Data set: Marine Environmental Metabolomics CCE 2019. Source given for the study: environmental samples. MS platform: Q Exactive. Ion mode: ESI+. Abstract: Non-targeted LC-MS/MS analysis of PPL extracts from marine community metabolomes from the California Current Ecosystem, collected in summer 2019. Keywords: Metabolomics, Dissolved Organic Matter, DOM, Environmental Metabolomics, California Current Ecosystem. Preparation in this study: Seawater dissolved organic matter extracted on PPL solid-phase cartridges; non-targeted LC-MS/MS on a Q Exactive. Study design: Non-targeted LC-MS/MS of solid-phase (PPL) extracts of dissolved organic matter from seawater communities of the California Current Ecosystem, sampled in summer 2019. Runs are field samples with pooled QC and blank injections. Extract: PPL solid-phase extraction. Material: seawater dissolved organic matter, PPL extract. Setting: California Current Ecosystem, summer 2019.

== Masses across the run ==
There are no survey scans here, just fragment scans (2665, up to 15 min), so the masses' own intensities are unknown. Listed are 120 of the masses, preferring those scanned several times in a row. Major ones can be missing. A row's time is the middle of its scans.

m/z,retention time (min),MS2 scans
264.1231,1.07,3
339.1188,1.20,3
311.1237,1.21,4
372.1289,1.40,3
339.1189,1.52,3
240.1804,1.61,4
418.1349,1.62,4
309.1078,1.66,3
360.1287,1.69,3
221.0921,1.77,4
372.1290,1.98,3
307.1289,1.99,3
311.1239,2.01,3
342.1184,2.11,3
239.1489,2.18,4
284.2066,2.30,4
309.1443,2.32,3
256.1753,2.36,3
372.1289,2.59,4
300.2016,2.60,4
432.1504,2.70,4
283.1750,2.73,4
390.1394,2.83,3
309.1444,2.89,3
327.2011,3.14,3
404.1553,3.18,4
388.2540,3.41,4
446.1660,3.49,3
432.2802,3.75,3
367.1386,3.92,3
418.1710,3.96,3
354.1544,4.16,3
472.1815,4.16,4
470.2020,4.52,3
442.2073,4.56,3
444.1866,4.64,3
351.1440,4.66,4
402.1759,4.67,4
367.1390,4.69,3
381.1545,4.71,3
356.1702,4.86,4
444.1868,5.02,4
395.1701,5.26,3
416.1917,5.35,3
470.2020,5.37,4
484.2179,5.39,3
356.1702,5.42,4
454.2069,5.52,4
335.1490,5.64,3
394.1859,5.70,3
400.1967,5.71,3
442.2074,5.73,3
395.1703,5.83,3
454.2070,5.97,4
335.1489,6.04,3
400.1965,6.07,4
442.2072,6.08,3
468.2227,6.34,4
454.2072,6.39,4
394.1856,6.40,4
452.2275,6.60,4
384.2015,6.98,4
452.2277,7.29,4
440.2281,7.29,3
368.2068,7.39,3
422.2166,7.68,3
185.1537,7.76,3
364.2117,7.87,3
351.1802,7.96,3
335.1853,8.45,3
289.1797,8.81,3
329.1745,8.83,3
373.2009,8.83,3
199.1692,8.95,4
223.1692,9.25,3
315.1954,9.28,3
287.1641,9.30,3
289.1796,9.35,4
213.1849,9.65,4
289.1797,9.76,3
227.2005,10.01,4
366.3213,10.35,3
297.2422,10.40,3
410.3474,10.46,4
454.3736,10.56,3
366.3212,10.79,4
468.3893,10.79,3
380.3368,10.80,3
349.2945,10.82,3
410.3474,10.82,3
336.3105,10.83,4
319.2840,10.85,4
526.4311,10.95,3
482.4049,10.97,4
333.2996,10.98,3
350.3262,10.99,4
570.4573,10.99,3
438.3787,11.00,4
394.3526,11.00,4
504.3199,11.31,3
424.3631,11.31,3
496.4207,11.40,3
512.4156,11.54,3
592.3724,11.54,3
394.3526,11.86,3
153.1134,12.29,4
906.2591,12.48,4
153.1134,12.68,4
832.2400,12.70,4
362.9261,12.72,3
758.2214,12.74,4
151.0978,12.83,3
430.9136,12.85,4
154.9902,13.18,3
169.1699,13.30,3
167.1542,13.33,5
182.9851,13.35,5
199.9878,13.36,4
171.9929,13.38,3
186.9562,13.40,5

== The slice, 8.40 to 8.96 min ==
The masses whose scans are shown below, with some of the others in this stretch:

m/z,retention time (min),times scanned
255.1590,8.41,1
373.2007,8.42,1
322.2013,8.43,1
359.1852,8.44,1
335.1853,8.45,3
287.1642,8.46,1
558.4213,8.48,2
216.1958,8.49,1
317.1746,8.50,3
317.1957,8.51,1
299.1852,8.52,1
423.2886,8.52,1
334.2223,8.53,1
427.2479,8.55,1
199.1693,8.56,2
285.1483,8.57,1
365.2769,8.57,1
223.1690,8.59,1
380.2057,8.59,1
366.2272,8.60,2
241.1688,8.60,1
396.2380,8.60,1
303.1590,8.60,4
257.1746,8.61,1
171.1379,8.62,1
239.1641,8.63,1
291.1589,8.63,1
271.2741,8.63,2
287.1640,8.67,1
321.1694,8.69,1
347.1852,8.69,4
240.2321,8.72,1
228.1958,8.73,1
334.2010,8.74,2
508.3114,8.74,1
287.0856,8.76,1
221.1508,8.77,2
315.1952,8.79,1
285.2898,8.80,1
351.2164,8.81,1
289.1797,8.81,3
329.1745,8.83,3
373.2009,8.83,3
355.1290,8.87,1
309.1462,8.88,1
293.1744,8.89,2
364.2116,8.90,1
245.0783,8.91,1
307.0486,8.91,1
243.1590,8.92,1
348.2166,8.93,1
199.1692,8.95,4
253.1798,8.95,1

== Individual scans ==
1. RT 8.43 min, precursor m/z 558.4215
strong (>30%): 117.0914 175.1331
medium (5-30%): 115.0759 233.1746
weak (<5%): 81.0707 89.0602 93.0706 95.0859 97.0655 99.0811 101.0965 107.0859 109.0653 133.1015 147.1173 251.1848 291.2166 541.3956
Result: Tentatively PPG (9), CC(O)COC(C)COC(C)COC(C)COC(C)COC(C)COC(C)COC(C)COC(C)CO (C27H56O10, [M+NH4]+). Likely class: Organooxygen compounds.
Candidates for C27H56O10 [M+NH4]+, with the chance of each: PPG (9), CC(O)COC(C)COC(C)COC(C)COC(C)COC(C)COC(C)COC(C)COC(C)CO 0.66; other 0.34
Fragment ions: m/z 97.0655 C6H9O+; m/z 99.0811 C6H11O+; m/z 101.0965 C6H13O+; m/z 115.0759 C6H11O2+; m/z 117.0914 C6H13O2+; m/z 175.1331 C9H19O3+; m/z 233.1746 C12H25O4+

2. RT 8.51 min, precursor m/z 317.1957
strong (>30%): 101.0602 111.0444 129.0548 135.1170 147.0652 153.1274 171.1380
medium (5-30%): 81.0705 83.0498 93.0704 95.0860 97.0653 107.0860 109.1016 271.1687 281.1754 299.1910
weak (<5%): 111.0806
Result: Ion C16H29O6+, likely [M+H]+ of C16H28O6; structure open.
Fragment ions: m/z 81.0705 C6H9+; m/z 83.0498 C5H7O+; m/z 93.0704 C7H9+; m/z 95.0860 C7H11+; m/z 97.0653 C6H9O+; m/z 101.0602 C5H9O2+; m/z 107.0860 C8H11+; m/z 109.1016 C8H13+; m/z 111.0444 C6H7O2+; m/z 111.0806 C7H11O+; m/z 129.0548 C6H9O3+; m/z 135.1170 C10H15+; m/z 147.0652 C6H11O4+; m/z 153.1274 C10H17O+; m/z 171.1380 C10H19O2+; m/z 281.1754 C16H25O4+

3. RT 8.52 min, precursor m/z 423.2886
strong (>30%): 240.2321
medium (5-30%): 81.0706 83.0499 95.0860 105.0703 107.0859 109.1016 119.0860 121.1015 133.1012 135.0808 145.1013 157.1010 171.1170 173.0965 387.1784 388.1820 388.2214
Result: [M+H]+ of C20H42N2O5S; probably CCCCCCCCCCCC(=O)NCCC[N+](C)(C)CC(O)CS(=O)(=O)[O-] or a near isomer.
Fragment ions: m/z 81.0706 C6H9+; m/z 83.0499 C5H7O+; m/z 95.0860 C7H11+; m/z 105.0703 C8H9+; m/z 107.0859 C8H11+; m/z 109.1016 C8H13+; m/z 119.0860 C9H11+; m/z 121.1015 C9H13+; m/z 133.1012 C10H13+; m/z 135.0808 C9H11O+; m/z 145.1013 C11H13+; m/z 157.1010 C12H13+; m/z 171.1170 C13H15+; m/z 173.0965 C12H13O+; m/z 240.2321 C15H30NO+

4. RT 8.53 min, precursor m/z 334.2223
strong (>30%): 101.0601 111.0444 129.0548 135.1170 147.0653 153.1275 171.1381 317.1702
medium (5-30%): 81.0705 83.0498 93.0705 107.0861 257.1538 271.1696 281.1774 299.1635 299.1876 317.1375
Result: Appears at about the same time as scan 2, and the two masses fit one molecule, C16H28O6, as [M+H]+ there and [M+NH4]+ here. The ion is then C16H32NO6+.
Candidates for C16H28O6 [M+NH4]+, with the chance of each: O=C(O)CCCCCCCCCOC(=O)CCCCC(=O)O (in silico) 0.17; other 0.83
Fragment ions: m/z 81.0705 C6H9+; m/z 83.0498 C5H7O+; m/z 93.0705 C7H9+; m/z 101.0601 C5H9O2+; m/z 107.0861 C8H11+; m/z 111.0444 C6H7O2+; m/z 129.0548 C6H9O3+; m/z 135.1170 C10H15+; m/z 147.0653 C6H11O4+; m/z 153.1275 C10H17O+; m/z 171.1381 C10H19O2+

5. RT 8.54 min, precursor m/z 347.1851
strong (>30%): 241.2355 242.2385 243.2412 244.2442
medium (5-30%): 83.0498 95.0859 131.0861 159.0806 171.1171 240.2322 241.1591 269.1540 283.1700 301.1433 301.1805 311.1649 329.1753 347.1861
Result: The ion is C20H27O5+. A better scan would help confirm this. Some main peaks are unassigned, so the spectrum may be mixed.

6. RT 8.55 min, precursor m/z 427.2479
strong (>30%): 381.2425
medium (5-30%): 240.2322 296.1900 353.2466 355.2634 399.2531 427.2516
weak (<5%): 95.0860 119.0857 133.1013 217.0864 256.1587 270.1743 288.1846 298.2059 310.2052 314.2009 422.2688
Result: Ion formula probably C26H35O5+. A better scan would help confirm this.
Fragment ions: m/z 355.2634 C24H35O2+; m/z 381.2425 C25H33O3+; m/z 399.2531 C25H35O4+; m/z 427.2516 precursor

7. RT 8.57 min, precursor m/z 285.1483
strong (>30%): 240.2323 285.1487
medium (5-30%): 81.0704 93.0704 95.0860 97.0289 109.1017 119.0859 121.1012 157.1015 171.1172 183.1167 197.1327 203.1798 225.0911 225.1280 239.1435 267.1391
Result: The ion is C18H21O3+.
Fragment ions: m/z 81.0704 C6H9+; m/z 93.0704 C7H9+; m/z 95.0860 C7H11+; m/z 97.0289 C5H5O2+; m/z 109.1017 C8H13+; m/z 119.0859 C9H11+; m/z 121.1012 C9H13+; m/z 157.1015 C12H13+; m/z 171.1172 C13H15+; m/z 183.1167 C14H15+; m/z 197.1327 C15H17+; m/z 225.0911 C15H13O2+; m/z 225.1280 C16H17O+; m/z 239.1435 C17H19O+; m/z 267.1391 C18H19O2+; m/z 285.1487 precursor

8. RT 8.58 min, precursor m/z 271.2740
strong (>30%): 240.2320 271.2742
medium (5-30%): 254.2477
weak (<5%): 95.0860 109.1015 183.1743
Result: [M+H]+ of C16H34N2O; a weak lead is N-[3-(methylamino)propyl]dodecanamide, CCCCCCCCCCCC(=O)NCCCNC or something close to it.
Fragment ions: m/z 240.2320 C15H30NO+; m/z 254.2477 C16H32NO+; m/z 271.2742 precursor

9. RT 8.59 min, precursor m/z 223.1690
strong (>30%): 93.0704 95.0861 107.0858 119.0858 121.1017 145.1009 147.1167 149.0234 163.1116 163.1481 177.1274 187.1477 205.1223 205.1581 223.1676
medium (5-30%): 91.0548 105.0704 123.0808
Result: Precursor loses H2O to 205.1581, 2 H2O to 187.1477, C2H6O to 177.1274, C2H4O2 to 163.1481. Fragments with one fitting formula: 163.1481 C12H19+, 123.0808 C8H11O+, 121.1017 C9H13+, 119.0858 C9H11+, 107.0858 C8H11+, 105.0704 C8H9+, 95.0861 C7H11+, 93.0704 C7H9+, 91.0548 C7H7+.

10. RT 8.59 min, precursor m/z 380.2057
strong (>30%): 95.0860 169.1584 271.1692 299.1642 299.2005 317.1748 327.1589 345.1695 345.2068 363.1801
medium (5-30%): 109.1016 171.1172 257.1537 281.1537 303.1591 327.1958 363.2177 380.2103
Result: Ion C20H30NO6+, likely [M+NH4]+ of C20H26O6; structure open.
Fragment ions: m/z 95.0860 C7H11+; m/z 109.1016 C8H13+; m/z 169.1584 C11H21O+; m/z 171.1172 C13H15+; m/z 257.1537 C17H21O2+; m/z 271.1692 C18H23O2+; m/z 281.1537 C19H21O2+; m/z 299.1642 C19H23O3+; m/z 303.1591 C18H23O4+; m/z 317.1748 C19H25O4+; m/z 380.2103 precursor

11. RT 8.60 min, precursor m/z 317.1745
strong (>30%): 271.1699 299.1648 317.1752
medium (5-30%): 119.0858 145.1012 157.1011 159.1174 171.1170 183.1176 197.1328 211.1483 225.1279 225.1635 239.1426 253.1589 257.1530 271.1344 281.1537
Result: Ion C19H25O4+, likely [M+H]+ of C19H24O4; structure open.
Fragment ions: m/z 119.0858 C9H11+; m/z 145.1012 C11H13+; m/z 157.1011 C12H13+; m/z 159.1174 C12H15+; m/z 171.1170 C13H15+; m/z 183.1176 C14H15+; m/z 197.1328 C15H17+; m/z 211.1483 C16H19+; m/z 225.1279 C16H17O+; m/z 225.1635 C17H21+; m/z 253.1589 C18H21O+; m/z 271.1344 C17H19O3+; m/z 271.1699 C18H23O2+; m/z 281.1537 C19H21O2+; m/z 299.1648 C19H23O3+; m/z 317.1752 precursor

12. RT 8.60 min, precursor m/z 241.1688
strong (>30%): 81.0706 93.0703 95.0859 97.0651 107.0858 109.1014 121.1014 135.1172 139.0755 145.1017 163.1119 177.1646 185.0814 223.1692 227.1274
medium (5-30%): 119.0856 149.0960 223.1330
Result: Fragments with one fitting formula: 145.1017 C11H13+, 135.1172 C10H15+, 121.1014 C9H13+, 119.0856 C9H11+, 109.1014 C8H13+, 107.0858 C8H11+, 95.0859 C7H11+, 93.0703 C7H9+.

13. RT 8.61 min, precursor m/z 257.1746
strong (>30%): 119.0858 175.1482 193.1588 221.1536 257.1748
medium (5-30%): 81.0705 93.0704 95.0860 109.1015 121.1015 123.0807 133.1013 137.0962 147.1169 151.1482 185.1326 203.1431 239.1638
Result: Ion C14H25O4+, likely [M+H]+ of C14H24O4; structure open. Likely class: Fatty Acyls.
Fragment ions: m/z 81.0705 C6H9+; m/z 93.0704 C7H9+; m/z 95.0860 C7H11+; m/z 109.1015 C8H13+; m/z 119.0858 C9H11+; m/z 121.1015 C9H13+; m/z 123.0807 C8H11O+; m/z 133.1013 C10H13+; m/z 137.0962 C9H13O+; m/z 147.1169 C11H15+; m/z 151.1482 C11H19+; m/z 175.1482 C13H19+; m/z 185.1326 C14H17+; m/z 193.1588 C13H21O+; m/z 203.1431 C14H19O+; m/z 221.1536 C14H21O2+; m/z 239.1638 C14H23O3+; m/z 257.1748 precursor

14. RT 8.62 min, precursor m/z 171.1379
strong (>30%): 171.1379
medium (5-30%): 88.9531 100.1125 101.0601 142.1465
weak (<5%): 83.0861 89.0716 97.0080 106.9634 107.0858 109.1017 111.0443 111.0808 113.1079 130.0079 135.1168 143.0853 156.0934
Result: Ion C10H19O2+, likely [M+H]+ of C10H18O2; structure open.

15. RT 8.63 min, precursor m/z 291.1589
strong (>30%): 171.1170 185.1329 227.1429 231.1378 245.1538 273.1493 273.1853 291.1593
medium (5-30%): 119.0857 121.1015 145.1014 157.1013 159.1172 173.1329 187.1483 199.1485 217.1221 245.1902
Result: The ion is C17H23O4+.
Fragment ions: m/z 119.0857 C9H11+; m/z 121.1015 C9H13+; m/z 145.1014 C11H13+; m/z 157.1013 C12H13+; m/z 159.1172 C12H15+; m/z 171.1170 C13H15+; m/z 173.1329 C13H17+; m/z 185.1329 C14H17+; m/z 187.1483 C14H19+; m/z 199.1485 C15H19+; m/z 217.1221 C14H17O2+; m/z 227.1429 C16H19O+; m/z 231.1378 C15H19O2+; m/z 245.1538 C16H21O2+; m/z 273.1493 C17H21O3+; m/z 291.1593 precursor

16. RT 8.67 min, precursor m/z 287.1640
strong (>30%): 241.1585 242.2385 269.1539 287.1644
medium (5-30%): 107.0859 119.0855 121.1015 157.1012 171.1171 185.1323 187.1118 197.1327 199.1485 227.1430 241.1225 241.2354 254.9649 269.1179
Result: The ion is C18H23O3+.
Fragment ions: m/z 107.0859 C8H11+; m/z 119.0855 C9H11+; m/z 121.1015 C9H13+; m/z 157.1012 C12H13+; m/z 171.1171 C13H15+; m/z 185.1323 C14H17+; m/z 187.1118 C13H15O+; m/z 197.1327 C15H17+; m/z 199.1485 C15H19+; m/z 227.1430 C16H19O+; m/z 241.1225 C16H17O2+; m/z 241.1585 C17H21O+; m/z 269.1539 C18H21O2+; m/z 287.1644 precursor

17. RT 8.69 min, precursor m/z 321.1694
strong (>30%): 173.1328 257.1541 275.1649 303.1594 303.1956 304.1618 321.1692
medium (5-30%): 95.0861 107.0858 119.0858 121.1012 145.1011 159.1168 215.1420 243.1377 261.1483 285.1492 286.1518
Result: Ion C18H25O5+, likely [M+H]+ of C18H24O5; structure open.
Fragment ions: m/z 95.0861 C7H11+; m/z 107.0858 C8H11+; m/z 119.0858 C9H11+; m/z 121.1012 C9H13+; m/z 145.1011 C11H13+; m/z 159.1168 C12H15+; m/z 173.1328 C13H17+; m/z 243.1377 C16H19O2+; m/z 257.1541 C17H21O2+; m/z 261.1483 C16H21O3+; m/z 275.1649 C17H23O3+; m/z 285.1492 C18H21O3+; m/z 303.1594 C18H23O4+; m/z 321.1692 precursor

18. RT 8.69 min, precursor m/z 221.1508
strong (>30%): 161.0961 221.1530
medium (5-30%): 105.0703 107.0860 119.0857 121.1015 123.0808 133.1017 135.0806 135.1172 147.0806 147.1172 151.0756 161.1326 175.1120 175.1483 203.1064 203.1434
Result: Ion formula probably C12H22NaO2+. A better scan would help confirm this.

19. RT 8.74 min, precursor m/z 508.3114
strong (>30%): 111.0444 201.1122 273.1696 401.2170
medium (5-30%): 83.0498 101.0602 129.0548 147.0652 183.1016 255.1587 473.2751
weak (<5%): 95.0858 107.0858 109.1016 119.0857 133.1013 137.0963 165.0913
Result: Ion C24H46NO10+, likely [M+NH4]+ of C24H42O10; structure open.
Candidates for C24H42O10 [M+NH4]+, with the chance of each: O=C(CCCCC(=O)OCCCCOC(=O)CCCCC(=O)OCCCCO)OCCCCO 0.40; other 0.60
Fragment ions: m/z 83.0498 C5H7O+; m/z 101.0602 C5H9O2+; m/z 111.0444 C6H7O2+; m/z 129.0548 C6H9O3+; m/z 147.0652 C6H11O4+; m/z 183.1016 C10H15O3+; m/z 201.1122 C10H17O4+; m/z 273.1696 C14H25O5+; m/z 473.2751 C24H41O9+

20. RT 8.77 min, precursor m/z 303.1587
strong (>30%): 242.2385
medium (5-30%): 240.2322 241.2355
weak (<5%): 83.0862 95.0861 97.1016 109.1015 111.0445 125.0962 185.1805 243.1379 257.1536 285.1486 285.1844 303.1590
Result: The ion is C18H23O4+. A better scan would help confirm this. Some main peaks are unassigned, so the spectrum may be mixed.

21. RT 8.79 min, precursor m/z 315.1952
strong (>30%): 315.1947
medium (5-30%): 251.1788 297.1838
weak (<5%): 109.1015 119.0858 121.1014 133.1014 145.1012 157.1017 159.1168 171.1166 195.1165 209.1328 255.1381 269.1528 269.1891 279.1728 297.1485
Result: The ion is C20H27O3+.

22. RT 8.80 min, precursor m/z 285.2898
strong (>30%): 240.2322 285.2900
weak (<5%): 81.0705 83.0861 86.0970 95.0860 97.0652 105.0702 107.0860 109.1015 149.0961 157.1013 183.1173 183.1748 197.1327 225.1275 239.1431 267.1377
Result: [M+H]+ of C17H36N2O; probably N-[3-(Dimethylamino)propyl]dodecanamide, CCCCCCCCCCCC(=O)NCCCN(C)C or a near isomer.
Fragment ions: m/z 240.2322 C15H30NO+; m/z 285.2900 precursor

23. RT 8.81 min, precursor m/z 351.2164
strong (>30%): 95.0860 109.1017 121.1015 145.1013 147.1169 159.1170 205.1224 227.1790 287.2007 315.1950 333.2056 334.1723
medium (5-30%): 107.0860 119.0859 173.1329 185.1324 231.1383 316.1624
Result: Ion C20H31O5+, likely [M+H]+ of C20H30O5; structure open.
Fragment ions: m/z 95.0860 C7H11+; m/z 107.0860 C8H11+; m/z 109.1017 C8H13+; m/z 119.0859 C9H11+; m/z 121.1015 C9H13+; m/z 145.1013 C11H13+; m/z 147.1169 C11H15+; m/z 159.1170 C12H15+; m/z 173.1329 C13H17+; m/z 185.1324 C14H17+; m/z 205.1224 C13H17O2+; m/z 227.1790 C17H23+; m/z 231.1383 C15H19O2+; m/z 287.2007 C19H27O2+

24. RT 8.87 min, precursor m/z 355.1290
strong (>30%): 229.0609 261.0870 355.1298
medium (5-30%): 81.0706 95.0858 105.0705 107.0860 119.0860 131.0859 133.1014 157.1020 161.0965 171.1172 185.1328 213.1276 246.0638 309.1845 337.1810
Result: Ranked ion formulas (unconfirmed): C19H19N2O5+, score 0.56. Top candidate: [M+H]+ of C19H18N2O5. Assuming C19H19N2O5+: fragment formulas: 261.0870 C13H13N2O4+, 229.0609 C12H9N2O3+, 213.1276 C15H17O+, 171.1172 C13H15+, 161.0965 C11H13O+, 157.1020 C12H13+, 133.1014 C10H13+, 131.0859 C10H11+, 119.0860 C9H11+, 107.0860 C8H11+, 105.0705 C8H9+, 95.0858 C7H11+, 81.0706 C6H9+.

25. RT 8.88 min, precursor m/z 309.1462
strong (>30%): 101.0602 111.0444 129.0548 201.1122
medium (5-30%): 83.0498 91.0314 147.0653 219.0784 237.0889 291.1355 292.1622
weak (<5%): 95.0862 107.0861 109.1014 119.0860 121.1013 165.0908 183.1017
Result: The ion is C18H22NaO3+. This ion alone may not settle the call.
Fragment ions: m/z 83.0498 C5H7O+; m/z 101.0602 C5H9O2+; m/z 111.0444 C6H7O2+; m/z 129.0548 C6H9O3+; m/z 219.0784 C14H12NaO+; m/z 237.0889 C14H14NaO2+; m/z 291.1355 C18H20NaO2+

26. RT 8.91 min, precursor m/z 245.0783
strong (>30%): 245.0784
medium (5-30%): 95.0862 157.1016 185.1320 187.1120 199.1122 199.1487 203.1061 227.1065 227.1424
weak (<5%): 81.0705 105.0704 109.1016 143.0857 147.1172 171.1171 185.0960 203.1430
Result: Ion formula probably C12H14NaO4+.

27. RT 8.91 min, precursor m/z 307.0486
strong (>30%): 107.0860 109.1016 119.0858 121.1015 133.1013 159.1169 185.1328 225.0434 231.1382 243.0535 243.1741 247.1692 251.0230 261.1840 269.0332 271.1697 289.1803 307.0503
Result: Fragments with one fitting formula: 121.1015 C9H13+, 119.0858 C9H11+, 109.1016 C8H13+, 107.0860 C8H11+.

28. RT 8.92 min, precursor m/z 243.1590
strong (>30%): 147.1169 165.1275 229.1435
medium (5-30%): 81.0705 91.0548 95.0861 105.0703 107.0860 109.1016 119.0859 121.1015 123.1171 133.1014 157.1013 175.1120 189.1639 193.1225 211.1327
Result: Tentatively the lipid FA 12:2;O2 methyl ester (C13H22O4, [M+H]+).
Fragment ions: m/z 81.0705 C6H9+; m/z 91.0548 C7H7+; m/z 95.0861 C7H11+; m/z 105.0703 C8H9+; m/z 107.0860 C8H11+; m/z 109.1016 C8H13+; m/z 119.0859 C9H11+; m/z 121.1015 C9H13+; m/z 123.1171 C9H15+; m/z 133.1014 C10H13+; m/z 147.1169 C11H15+; m/z 157.1013 C12H13+; m/z 165.1275 C11H17O+; m/z 175.1120 C12H15O+; m/z 193.1225 C12H17O2+; m/z 211.1327 C12H19O3+; m/z 229.1435 C12H21O4+

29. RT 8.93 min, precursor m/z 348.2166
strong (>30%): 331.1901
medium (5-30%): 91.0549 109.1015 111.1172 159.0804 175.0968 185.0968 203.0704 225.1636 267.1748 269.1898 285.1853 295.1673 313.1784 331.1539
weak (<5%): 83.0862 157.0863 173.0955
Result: Ion C20H30NO4+, likely [M+NH4]+ of C20H26O4; structure open.

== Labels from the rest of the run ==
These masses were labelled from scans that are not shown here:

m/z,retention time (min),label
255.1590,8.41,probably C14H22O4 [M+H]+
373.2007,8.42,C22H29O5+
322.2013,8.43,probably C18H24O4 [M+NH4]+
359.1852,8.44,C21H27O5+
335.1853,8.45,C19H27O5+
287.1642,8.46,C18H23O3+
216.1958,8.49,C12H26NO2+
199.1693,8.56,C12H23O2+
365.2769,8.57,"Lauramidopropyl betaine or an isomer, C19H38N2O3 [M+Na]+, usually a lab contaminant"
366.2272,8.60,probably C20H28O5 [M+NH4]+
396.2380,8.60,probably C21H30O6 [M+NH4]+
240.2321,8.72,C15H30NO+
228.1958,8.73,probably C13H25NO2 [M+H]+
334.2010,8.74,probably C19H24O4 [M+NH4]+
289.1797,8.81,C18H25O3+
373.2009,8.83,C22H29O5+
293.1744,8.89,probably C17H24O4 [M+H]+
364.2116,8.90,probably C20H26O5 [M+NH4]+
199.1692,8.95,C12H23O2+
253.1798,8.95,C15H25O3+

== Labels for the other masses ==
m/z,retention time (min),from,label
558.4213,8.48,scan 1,"tentatively PPG (9), C27H56O10 [M+NH4]+, usually a lab contaminant"
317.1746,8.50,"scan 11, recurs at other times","probably C19H24O4 [M+H]+ (perhaps background, or a peak's tail)"
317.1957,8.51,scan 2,probably C16H28O6 [M+H]+
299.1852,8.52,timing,probably [M+H-H2O]+ of the molecule that gives 317.1957 (C16H28O6)
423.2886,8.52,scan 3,"likely CCCCCCCCCCCC(=O)NCCC[N+](C)(C)CC(O)CS(=O)(=O)[O-] or an isomer, C20H42N2O5S [M+H]+, usually a lab contaminant"
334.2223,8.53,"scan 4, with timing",probably [M+NH4]+ of the molecule that gives 317.1957 (C16H28O6)
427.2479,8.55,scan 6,tentatively C26H35O5+
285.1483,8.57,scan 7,C18H21O3+
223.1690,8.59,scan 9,unknown
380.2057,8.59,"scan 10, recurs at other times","probably C20H26O6 [M+NH4]+ (perhaps background, or a peak's tail)"
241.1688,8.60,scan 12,unknown
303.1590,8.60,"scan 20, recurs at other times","probably C18H23O4+ (the spectrum may be mixed) (perhaps background, or a peak's tail)"
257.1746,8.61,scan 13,probably C14H24O4 [M+H]+
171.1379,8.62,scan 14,probably C10H18O2 [M+H]+
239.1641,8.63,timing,probably [M+H-H2O]+ of the molecule that gives 257.1746 (C14H24O4)
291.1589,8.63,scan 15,C17H23O4+
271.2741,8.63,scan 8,"tentatively N-[3-(methylamino)propyl]dodecanamide or an isomer, C16H34N2O [M+H]+, usually a lab contaminant"
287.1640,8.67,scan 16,C18H23O3+
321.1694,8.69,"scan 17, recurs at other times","probably C18H24O5 [M+H]+ (perhaps background, or a peak's tail)"
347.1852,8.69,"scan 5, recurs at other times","probably C20H27O5+ (the spectrum may be mixed) (perhaps background, or a peak's tail)"
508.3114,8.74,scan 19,probably C24H42O10 [M+NH4]+
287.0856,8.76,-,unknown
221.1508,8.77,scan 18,tentatively C12H22NaO2+
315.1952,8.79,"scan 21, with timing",probably [M+H-2H2O]+ of the molecule that gives 351.2164 (C20H30O5)
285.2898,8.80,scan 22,"likely N-[3-(Dimethylamino)propyl]dodecanamide or an isomer, C17H36N2O [M+H]+, usually a lab contaminant"
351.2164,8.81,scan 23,probably C20H30O5 [M+H]+
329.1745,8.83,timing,probably [M+H-H2O]+ of the molecule that gives 364.2116 (C20H26O5)
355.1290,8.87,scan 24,unknown
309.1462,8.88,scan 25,probably C18H22NaO3+
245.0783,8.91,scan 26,tentatively C12H14NaO4+
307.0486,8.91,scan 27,unknown
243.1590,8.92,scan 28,"tentatively FA 12:2;O2 methyl ester, C13H22O4 [M+H]+"
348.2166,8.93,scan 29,probably C20H26O4 [M+NH4]+

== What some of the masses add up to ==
- At 8.51 min, 3 masses probably come from one molecule, C16H28O6: 317.1957 [M+H]+, 334.2223 [M+NH4]+ and 299.1852 [M+H-H2O]+.
- At 8.61 min, 2 masses probably come from one molecule, C14H24O4: 257.1746 [M+H]+ and 239.1641 [M+H-H2O]+.
- At 8.81 min, 2 masses probably come from one molecule, C20H30O5: 351.2164 [M+H]+ and 315.1952 [M+H-2H2O]+.
- At 8.90 min, 2 masses probably come from one molecule, C20H26O5: 364.2116 [M+NH4]+ and 329.1745 [M+H-H2O]+.